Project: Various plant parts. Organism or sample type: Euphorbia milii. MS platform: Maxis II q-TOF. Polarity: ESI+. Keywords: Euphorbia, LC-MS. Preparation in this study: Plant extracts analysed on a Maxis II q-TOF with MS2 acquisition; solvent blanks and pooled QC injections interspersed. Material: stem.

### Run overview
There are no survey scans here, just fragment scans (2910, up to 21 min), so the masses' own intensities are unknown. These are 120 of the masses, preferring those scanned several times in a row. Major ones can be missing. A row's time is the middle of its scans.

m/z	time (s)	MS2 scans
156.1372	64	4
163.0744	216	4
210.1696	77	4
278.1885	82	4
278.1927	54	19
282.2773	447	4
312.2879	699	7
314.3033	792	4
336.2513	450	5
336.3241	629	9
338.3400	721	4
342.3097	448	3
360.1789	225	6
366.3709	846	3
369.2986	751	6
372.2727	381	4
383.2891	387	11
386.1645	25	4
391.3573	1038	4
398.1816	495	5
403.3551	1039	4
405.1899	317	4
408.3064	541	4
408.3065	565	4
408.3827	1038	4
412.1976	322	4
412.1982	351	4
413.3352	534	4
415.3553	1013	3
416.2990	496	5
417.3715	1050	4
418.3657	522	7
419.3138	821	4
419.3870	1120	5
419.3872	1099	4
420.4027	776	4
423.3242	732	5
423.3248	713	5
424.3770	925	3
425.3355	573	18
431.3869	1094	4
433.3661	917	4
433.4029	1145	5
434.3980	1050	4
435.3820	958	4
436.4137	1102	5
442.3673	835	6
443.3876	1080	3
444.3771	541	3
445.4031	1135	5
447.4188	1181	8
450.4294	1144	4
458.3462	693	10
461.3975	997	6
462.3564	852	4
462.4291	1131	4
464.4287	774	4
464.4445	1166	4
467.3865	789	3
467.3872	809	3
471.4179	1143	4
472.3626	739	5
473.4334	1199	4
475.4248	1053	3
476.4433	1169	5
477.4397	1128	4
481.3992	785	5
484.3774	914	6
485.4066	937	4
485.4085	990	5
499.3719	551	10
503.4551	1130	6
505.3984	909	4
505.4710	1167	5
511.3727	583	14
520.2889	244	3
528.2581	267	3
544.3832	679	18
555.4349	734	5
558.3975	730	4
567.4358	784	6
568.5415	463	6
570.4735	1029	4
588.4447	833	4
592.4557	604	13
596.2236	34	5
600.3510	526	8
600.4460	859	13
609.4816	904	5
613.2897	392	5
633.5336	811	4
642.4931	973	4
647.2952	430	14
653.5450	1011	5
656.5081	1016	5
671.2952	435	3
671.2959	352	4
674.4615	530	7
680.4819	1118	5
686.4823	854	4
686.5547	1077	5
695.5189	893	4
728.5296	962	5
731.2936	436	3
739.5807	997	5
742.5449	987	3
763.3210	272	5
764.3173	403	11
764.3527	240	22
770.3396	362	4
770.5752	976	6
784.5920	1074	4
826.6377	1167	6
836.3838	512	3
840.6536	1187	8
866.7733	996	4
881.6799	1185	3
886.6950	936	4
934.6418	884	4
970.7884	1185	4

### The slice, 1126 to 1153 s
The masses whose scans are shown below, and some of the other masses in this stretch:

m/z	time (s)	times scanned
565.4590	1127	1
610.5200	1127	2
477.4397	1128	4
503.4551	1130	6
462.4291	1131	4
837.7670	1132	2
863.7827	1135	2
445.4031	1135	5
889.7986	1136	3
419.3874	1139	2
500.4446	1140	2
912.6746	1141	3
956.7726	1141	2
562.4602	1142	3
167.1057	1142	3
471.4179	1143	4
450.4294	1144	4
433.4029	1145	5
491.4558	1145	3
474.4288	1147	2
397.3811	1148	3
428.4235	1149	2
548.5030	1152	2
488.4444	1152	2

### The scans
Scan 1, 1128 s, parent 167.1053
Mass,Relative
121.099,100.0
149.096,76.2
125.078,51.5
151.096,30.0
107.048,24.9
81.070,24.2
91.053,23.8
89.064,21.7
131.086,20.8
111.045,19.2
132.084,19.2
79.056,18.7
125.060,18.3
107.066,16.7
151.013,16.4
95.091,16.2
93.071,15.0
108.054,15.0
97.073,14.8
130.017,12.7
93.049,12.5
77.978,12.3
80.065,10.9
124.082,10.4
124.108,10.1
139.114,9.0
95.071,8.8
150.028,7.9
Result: Losses from the precursor: H2O to 149.096, C3H6 to 125.060, CH2O2 to 121.099. Fragments with one fitting formula: 93.071 C7H9+, 81.070 C6H9+.

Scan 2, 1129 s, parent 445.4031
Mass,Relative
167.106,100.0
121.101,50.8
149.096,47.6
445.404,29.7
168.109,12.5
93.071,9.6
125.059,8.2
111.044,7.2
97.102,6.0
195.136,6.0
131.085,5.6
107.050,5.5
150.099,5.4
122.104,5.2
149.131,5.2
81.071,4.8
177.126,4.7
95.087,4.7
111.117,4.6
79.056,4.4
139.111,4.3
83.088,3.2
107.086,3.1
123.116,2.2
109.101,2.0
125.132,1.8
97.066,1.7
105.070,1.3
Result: Tentative formulas, best first: C30H53O2+, score 0.73; C25H53N2O4+, score 0.08. Assuming C30H53O2+: assigned product ions: 195.136 C12H19O2+, 177.126 C12H17O+, 167.106 C10H15O2+, 149.131 C11H17+, 149.096 C10H13O+, 139.111 C9H15O+, 131.085 C10H11+, 125.059 C7H9O2+, 121.101 C9H13+, 111.117 C8H15+, 111.044 C6H7O2+, 107.050 C7H7O+, 97.102 C7H13+, 95.087 C7H11+, 93.071 C7H9+, 81.071 C6H9+.

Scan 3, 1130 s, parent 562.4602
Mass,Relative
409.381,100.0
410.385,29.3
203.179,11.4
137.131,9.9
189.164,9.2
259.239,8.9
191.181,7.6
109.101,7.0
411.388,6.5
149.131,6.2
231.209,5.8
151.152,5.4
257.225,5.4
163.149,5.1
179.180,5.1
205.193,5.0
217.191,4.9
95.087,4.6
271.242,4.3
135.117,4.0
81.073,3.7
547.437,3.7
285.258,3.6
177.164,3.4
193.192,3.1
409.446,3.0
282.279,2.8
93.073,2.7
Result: Ion formula probably C38H60NO2+. Class: Prenol lipids.
Peaks:
- 95.087: C7H11+
- 109.101: C8H13+
- 137.131: C10H17+
- 149.131: C11H17+
- 163.149: C12H19+
- 179.180: C13H23+
- 189.164: C14H21+
- 191.181: C14H23+
- 203.179: C15H23+
- 205.193: C15H25+
- 231.209: C17H27+
- 257.225: C19H29+
- 259.239: C19H31+
- 271.242: C20H31+
- 409.381: C30H49+ (loss of C8H11NO2)

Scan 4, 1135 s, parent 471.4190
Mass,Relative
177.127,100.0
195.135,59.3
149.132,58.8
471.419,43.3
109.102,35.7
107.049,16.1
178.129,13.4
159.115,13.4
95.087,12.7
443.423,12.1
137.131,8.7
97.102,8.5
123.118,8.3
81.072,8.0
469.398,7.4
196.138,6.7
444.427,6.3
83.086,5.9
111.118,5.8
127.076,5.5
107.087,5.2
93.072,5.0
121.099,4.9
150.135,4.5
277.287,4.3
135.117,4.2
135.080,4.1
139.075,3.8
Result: Tentative formulas, best first: C32H55O2+, score 0.76. Assuming C32H55O2+: fragments: 443.423 C31H55O+, 277.287 C20H37+, 195.135 C12H19O2+, 177.127 C12H17O+, 159.115 C12H15+, 149.132 C11H17+, 137.131 C10H17+, 135.117 C10H15+, 135.080 C9H11O+, 127.076 C7H11O2+, 123.118 C9H15+, 121.099 C9H13+, 111.118 C8H15+, 109.102 C8H13+, 107.087 C8H11+, 107.049 C7H7O+, 97.102 C7H13+, 95.087 C7H11+, 83.086 C6H11+. Losses from the precursor: CO to 443.423.

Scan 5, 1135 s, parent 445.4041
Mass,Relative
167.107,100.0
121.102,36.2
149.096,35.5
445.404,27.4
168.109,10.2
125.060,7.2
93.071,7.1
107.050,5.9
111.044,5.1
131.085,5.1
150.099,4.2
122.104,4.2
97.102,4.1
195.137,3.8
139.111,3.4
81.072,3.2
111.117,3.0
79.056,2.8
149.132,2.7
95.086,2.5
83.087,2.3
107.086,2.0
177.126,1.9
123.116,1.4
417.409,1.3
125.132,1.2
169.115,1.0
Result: Tentative formulas, best first: C30H53O2+, score 0.71. Assuming C30H53O2+: peaks explained: 167.107 C10H15O2+, 149.096 C10H13O+, 131.085 C10H11+, 125.060 C7H9O2+, 121.102 C9H13+, 111.044 C6H7O2+, 107.050 C7H7O+, 97.102 C7H13+, 93.071 C7H9+.

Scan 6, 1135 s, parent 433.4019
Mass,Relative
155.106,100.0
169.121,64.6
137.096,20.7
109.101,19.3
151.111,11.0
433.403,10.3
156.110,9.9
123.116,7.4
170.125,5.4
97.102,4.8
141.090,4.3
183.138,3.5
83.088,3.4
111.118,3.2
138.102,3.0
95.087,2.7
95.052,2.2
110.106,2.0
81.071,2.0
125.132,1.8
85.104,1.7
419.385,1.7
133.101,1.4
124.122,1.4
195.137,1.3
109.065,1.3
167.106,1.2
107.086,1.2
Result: Tentative formulas, best first: C29H53O2+, score 0.69. Assuming C29H53O2+: assigned product ions: 169.121 C10H17O2+, 155.106 C9H15O2+, 151.111 C10H15O+, 141.090 C8H13O2+, 137.096 C9H13O+, 123.116 C9H15+, 109.101 C8H13+, 97.102 C7H13+.

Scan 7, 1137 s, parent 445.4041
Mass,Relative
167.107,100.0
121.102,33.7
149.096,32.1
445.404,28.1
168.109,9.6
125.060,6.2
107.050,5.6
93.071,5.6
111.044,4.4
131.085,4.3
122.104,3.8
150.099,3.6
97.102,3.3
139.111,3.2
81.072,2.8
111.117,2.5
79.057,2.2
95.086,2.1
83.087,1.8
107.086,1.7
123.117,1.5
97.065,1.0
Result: Tentative formulas, best first: C30H53O2+, score 0.62. Assuming C30H53O2+: peaks explained: 167.107 C10H15O2+, 149.096 C10H13O+, 131.085 C10H11+, 125.060 C7H9O2+, 121.102 C9H13+, 111.044 C6H7O2+, 107.050 C7H7O+, 93.071 C7H9+.

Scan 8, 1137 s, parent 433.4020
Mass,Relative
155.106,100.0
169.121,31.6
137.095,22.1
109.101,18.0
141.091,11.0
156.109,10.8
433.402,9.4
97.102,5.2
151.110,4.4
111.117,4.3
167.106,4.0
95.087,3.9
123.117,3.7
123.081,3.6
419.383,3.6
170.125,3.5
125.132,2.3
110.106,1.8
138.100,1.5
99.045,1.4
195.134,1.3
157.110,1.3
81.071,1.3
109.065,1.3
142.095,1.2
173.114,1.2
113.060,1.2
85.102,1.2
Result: Tentative formulas, best first: C29H53O2+, score 0.69. Assuming C29H53O2+: fragments: 169.121 C10H17O2+, 155.106 C9H15O2+, 151.110 C10H15O+, 141.091 C8H13O2+, 137.095 C9H13O+, 111.117 C8H15+, 109.101 C8H13+, 97.102 C7H13+.

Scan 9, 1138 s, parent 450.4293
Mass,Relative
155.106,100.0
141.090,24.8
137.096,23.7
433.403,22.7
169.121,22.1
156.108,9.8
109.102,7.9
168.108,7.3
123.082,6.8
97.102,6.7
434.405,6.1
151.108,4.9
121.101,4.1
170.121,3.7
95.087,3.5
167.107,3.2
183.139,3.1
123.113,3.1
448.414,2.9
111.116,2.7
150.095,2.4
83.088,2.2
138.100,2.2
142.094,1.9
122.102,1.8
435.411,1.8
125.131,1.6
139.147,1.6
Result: Tentative formulas, best first: C29H56NO2+, score 0.88. Assuming C29H56NO2+: assigned ions: 433.403 C29H53O2+, 169.121 C10H17O2+, 155.106 C9H15O2+, 141.090 C8H13O2+, 137.096 C9H13O+, 123.082 C8H11O+, 121.101 C9H13+, 109.102 C8H13+, 97.102 C7H13+. Losses from the precursor: NH3 to 433.403.

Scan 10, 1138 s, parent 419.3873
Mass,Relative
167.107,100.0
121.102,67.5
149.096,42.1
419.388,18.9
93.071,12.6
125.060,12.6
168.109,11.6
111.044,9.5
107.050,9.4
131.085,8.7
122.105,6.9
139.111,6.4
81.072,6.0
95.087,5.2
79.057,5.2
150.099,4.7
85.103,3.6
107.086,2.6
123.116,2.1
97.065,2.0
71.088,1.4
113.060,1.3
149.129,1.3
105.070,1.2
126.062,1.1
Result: Ion formula probably C28H51O2+.
Peaks:
- 93.071: C7H9+
- 95.087: C7H11+
- 107.050: C7H7O+
- 111.044: C6H7O2+
- 121.102: C9H13+
- 125.060: C7H9O2+
- 131.085: C10H11+
- 139.111: C9H15O+
- 149.096: C10H13O+
- 167.107: C10H15O2+
- 419.388: C28H51O2+ (precursor)

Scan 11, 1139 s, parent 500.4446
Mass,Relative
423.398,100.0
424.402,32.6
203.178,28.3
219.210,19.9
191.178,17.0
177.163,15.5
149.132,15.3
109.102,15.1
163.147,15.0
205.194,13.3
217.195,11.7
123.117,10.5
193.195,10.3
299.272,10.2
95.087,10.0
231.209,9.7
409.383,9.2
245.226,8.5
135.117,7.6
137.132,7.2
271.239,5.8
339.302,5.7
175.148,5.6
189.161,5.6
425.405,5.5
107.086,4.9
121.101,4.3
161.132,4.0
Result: Likely formula C33H54O2 ([M+NH4]+, ion C33H58NO2+).
Peaks:
- 95.087: C7H11+
- 107.086: C8H11+
- 109.102: C8H13+
- 121.101: C9H13+
- 123.117: C9H15+
- 135.117: C10H15+
- 137.132: C10H17+
- 149.132: C11H17+
- 161.132: C12H17+
- 163.147: C12H19+
- 175.148: C13H19+
- 177.163: C13H21+
- 189.161: C14H21+
- 191.178: C14H23+
- 193.195: C14H25+
- 203.178: C15H23+
- 205.194: C15H25+
- 217.195: C16H25+
- 219.210: C16H27+
- 231.209: C17H27+
- 245.226: C18H29+
- 271.239: C20H31+
- 299.272: C22H35+
- 339.302: C25H39+ (loss of C8H19NO2)
- 409.383: C30H49+ (loss of C3H9NO2)
- 423.398: C31H51+ (loss of C2H7NO2)

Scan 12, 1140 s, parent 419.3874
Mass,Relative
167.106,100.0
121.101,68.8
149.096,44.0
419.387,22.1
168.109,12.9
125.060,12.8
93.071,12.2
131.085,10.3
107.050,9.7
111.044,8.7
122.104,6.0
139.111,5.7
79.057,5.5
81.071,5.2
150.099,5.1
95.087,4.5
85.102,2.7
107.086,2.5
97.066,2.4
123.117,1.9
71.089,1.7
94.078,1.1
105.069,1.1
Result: Ion formula probably C28H51O2+.
Peaks:
- 81.071: C6H9+
- 93.071: C7H9+
- 95.087: C7H11+
- 107.050: C7H7O+
- 111.044: C6H7O2+
- 121.101: C9H13+
- 125.060: C7H9O2+
- 131.085: C10H11+
- 139.111: C9H15O+
- 149.096: C10H13O+
- 167.106: C10H15O2+
- 419.387: C28H51O2+ (precursor)

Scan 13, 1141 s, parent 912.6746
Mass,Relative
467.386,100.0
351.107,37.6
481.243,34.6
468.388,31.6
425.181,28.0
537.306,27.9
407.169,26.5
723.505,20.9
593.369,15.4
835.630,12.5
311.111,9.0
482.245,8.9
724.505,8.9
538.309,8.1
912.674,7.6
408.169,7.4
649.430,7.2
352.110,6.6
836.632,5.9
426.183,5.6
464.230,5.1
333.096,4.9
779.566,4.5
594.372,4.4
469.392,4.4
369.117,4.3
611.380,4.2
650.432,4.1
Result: Ion formula probably C49H95NNaO12+. Another ion of the same compound would help confirm this.
Peaks:
- 611.380: C31H56NaO10+
- 723.505: C39H72NaO10+ (loss of C10H23NO2)
- 779.566: C43H80NaO10+ (loss of C6H15NO2)
- 912.674: C49H95NNaO12+ (precursor)

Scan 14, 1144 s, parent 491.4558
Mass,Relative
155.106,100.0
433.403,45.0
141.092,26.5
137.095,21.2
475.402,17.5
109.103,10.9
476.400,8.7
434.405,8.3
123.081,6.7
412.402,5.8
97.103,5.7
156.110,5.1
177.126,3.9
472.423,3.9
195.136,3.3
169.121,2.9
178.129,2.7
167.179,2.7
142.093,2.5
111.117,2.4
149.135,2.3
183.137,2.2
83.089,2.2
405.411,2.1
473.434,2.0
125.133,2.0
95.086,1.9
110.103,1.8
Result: Formula only (level 4): C31H58N2O2, [M+H]+.
Peaks:
- 97.103: C7H13+
- 109.103: C8H13+
- 123.081: C8H11O+
- 137.095: C9H13O+
- 141.092: C8H13O2+
- 155.106: C9H15O2+
- 433.403: C29H53O2+ (loss of C2H6N2)

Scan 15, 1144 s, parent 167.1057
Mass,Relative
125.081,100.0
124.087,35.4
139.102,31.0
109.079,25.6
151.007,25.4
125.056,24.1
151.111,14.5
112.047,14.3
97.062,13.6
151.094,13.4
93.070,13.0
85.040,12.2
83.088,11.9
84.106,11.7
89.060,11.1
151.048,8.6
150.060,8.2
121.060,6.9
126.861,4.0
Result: Fragments with one fitting formula: 89.060 C4H9O2+.

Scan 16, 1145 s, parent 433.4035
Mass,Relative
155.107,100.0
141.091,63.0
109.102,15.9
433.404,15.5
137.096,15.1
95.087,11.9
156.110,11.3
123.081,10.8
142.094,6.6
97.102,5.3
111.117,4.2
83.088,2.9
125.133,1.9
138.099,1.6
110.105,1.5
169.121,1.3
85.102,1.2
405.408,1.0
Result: Ion formula probably C29H53O2+.
Peaks:
- 95.087: C7H11+
- 97.102: C7H13+
- 109.102: C8H13+
- 111.117: C8H15+
- 123.081: C8H11O+
- 137.096: C9H13O+
- 141.091: C8H13O2+
- 155.107: C9H15O2+
- 433.404: C29H53O2+ (precursor)

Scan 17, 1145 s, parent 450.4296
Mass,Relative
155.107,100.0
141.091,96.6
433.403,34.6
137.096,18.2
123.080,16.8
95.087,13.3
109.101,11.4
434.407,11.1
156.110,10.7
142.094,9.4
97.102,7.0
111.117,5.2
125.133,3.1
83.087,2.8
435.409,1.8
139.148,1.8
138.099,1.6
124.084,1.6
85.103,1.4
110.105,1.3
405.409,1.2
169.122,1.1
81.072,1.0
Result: Formula only (level 4): ion C29H56NO2+; adduct uncertain.
Peaks:
- 95.087: C7H11+
- 97.102: C7H13+
- 109.101: C8H13+
- 111.117: C8H15+
- 123.080: C8H11O+
- 137.096: C9H13O+
- 141.091: C8H13O2+
- 155.107: C9H15O2+
- 433.403: C29H53O2+ (loss of NH3)

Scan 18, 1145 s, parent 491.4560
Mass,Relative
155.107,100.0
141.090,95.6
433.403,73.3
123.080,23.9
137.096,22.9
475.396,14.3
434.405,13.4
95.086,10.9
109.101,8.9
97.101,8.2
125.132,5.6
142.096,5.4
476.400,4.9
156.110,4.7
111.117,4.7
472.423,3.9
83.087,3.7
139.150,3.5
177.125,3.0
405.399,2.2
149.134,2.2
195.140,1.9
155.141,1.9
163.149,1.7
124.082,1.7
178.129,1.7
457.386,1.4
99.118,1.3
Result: Ion formula probably C31H59N2O2+. Another ion of the same compound would help confirm this.
Peaks:
- 95.086: C7H11+
- 97.101: C7H13+
- 109.101: C8H13+
- 111.117: C8H15+
- 123.080: C8H11O+
- 125.132: C9H17+
- 137.096: C9H13O+
- 141.090: C8H13O2+
- 155.107: C9H15O2+
- 433.403: C29H53O2+ (loss of C2H6N2)

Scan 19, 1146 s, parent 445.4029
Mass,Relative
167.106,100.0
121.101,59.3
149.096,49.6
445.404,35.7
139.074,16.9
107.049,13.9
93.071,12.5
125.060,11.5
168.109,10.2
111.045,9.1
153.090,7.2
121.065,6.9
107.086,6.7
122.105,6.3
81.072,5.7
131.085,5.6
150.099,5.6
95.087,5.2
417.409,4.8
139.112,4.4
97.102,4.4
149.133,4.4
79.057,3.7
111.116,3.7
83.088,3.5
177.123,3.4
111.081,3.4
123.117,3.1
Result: Tentative formulas, best first: C30H53O2+, score 0.86; C25H53N2O4+, score 0.10. Assuming C30H53O2+: assigned ions: 417.409 C29H53O+, 167.106 C10H15O2+, 153.090 C9H13O2+, 149.133 C11H17+, 149.096 C10H13O+, 139.112 C9H15O+, 139.074 C8H11O2+, 131.085 C10H11+, 125.060 C7H9O2+, 121.101 C9H13+, 121.065 C8H9O+, 111.045 C6H7O2+, 107.086 C8H11+, 107.049 C7H7O+, 97.102 C7H13+, 95.087 C7H11+, 93.071 C7H9+.

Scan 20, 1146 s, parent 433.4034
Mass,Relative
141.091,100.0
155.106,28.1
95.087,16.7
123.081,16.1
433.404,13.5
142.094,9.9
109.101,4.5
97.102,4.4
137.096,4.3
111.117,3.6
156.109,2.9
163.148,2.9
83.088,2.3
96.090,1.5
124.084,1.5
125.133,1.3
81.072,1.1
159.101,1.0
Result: Ion formula probably C29H53O2+.
Peaks:
- 95.087: C7H11+
- 97.102: C7H13+
- 109.101: C8H13+
- 123.081: C8H11O+
- 137.096: C9H13O+
- 141.091: C8H13O2+
- 155.106: C9H15O2+
- 433.404: C29H53O2+ (precursor)

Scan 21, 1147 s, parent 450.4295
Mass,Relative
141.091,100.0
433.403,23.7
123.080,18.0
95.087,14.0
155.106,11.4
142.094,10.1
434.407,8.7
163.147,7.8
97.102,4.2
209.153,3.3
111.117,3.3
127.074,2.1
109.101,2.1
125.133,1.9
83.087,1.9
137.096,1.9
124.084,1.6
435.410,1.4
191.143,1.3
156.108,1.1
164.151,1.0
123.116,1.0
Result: Level 4: C29H56NO2+.
Peaks:
- 95.087: C7H11+
- 97.102: C7H13+
- 123.080: C8H11O+
- 141.091: C8H13O2+
- 155.106: C9H15O2+
- 163.147: C12H19+
- 433.403: C29H53O2+ (loss of NH3)

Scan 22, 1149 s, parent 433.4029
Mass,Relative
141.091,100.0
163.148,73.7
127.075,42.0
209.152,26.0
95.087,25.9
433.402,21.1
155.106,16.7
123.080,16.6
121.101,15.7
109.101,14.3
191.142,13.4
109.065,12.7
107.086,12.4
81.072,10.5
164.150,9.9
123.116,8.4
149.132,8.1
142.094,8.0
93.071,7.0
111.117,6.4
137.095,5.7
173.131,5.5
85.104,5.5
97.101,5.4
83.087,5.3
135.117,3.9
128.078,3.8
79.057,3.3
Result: Tentative formulas, best first: C29H53O2+, score 0.63. Assuming C29H53O2+: assigned ions: 209.152 C13H21O2+, 191.142 C13H19O+, 173.131 C13H17+, 163.148 C12H19+, 155.106 C9H15O2+, 149.132 C11H17+, 141.091 C8H13O2+, 137.095 C9H13O+, 127.075 C7H11O2+, 123.116 C9H15+, 123.080 C8H11O+, 121.101 C9H13+, 111.117 C8H15+, 109.101 C8H13+, 109.065 C7H9O+, 107.086 C8H11+, 97.101 C7H13+, 95.087 C7H11+, 93.071 C7H9+, 83.087 C6H11+.

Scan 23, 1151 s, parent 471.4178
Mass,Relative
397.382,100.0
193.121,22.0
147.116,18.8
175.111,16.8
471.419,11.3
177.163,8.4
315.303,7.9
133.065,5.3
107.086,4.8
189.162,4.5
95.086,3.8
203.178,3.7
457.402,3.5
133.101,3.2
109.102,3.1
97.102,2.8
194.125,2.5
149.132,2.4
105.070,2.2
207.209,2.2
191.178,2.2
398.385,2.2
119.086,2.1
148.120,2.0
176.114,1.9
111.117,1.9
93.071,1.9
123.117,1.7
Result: Ion formula probably C32H55O2+.
Peaks:
- 107.086: C8H11+
- 133.065: C9H9O+
- 147.116: C11H15+
- 175.111: C12H15O+
- 177.163: C13H21+
- 189.162: C14H21+
- 193.121: C12H17O2+
- 315.303: C23H39+ (loss of C9H16O2)
- 397.382: C29H49+ (loss of C3H6O2)
- 471.419: C32H55O2+ (precursor)
Chance of each structure for C32H54O2 [M+H]+:
- CCC(=O)OC1CCC2(C)C(=CCC3C2CCC2(C)C(C(C)CCC(CC)C(C)C)CCC32)C1 (0.14)
- CCC(=O)OC1CCC2(C)C(=CCCC3C2CCC2(C)C3CCC2C(C)(C)CCCC(C)C)C1 (0.05)
- other (0.81)

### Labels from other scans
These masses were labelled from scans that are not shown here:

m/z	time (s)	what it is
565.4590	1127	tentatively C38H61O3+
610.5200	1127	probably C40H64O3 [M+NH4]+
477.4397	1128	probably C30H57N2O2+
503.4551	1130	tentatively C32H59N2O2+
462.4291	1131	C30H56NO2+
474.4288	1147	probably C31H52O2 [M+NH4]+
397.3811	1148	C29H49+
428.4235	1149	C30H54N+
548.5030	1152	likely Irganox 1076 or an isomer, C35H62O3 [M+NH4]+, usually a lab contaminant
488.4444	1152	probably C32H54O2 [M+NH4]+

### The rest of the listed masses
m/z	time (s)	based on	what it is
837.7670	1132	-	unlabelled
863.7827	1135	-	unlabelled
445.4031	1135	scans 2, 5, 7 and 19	unlabelled
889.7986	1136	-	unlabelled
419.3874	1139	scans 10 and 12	tentatively C28H51O2+
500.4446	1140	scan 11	probably C33H54O2 [M+NH4]+
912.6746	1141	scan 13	tentatively C49H95NNaO12+
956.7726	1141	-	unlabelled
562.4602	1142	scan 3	tentatively C38H60NO2+
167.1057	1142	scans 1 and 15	unlabelled
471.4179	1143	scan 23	tentatively C32H55O2+
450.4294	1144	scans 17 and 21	C29H56NO2+
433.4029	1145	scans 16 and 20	tentatively C29H53O2+
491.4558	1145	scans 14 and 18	probably C31H58N2O2 [M+H]+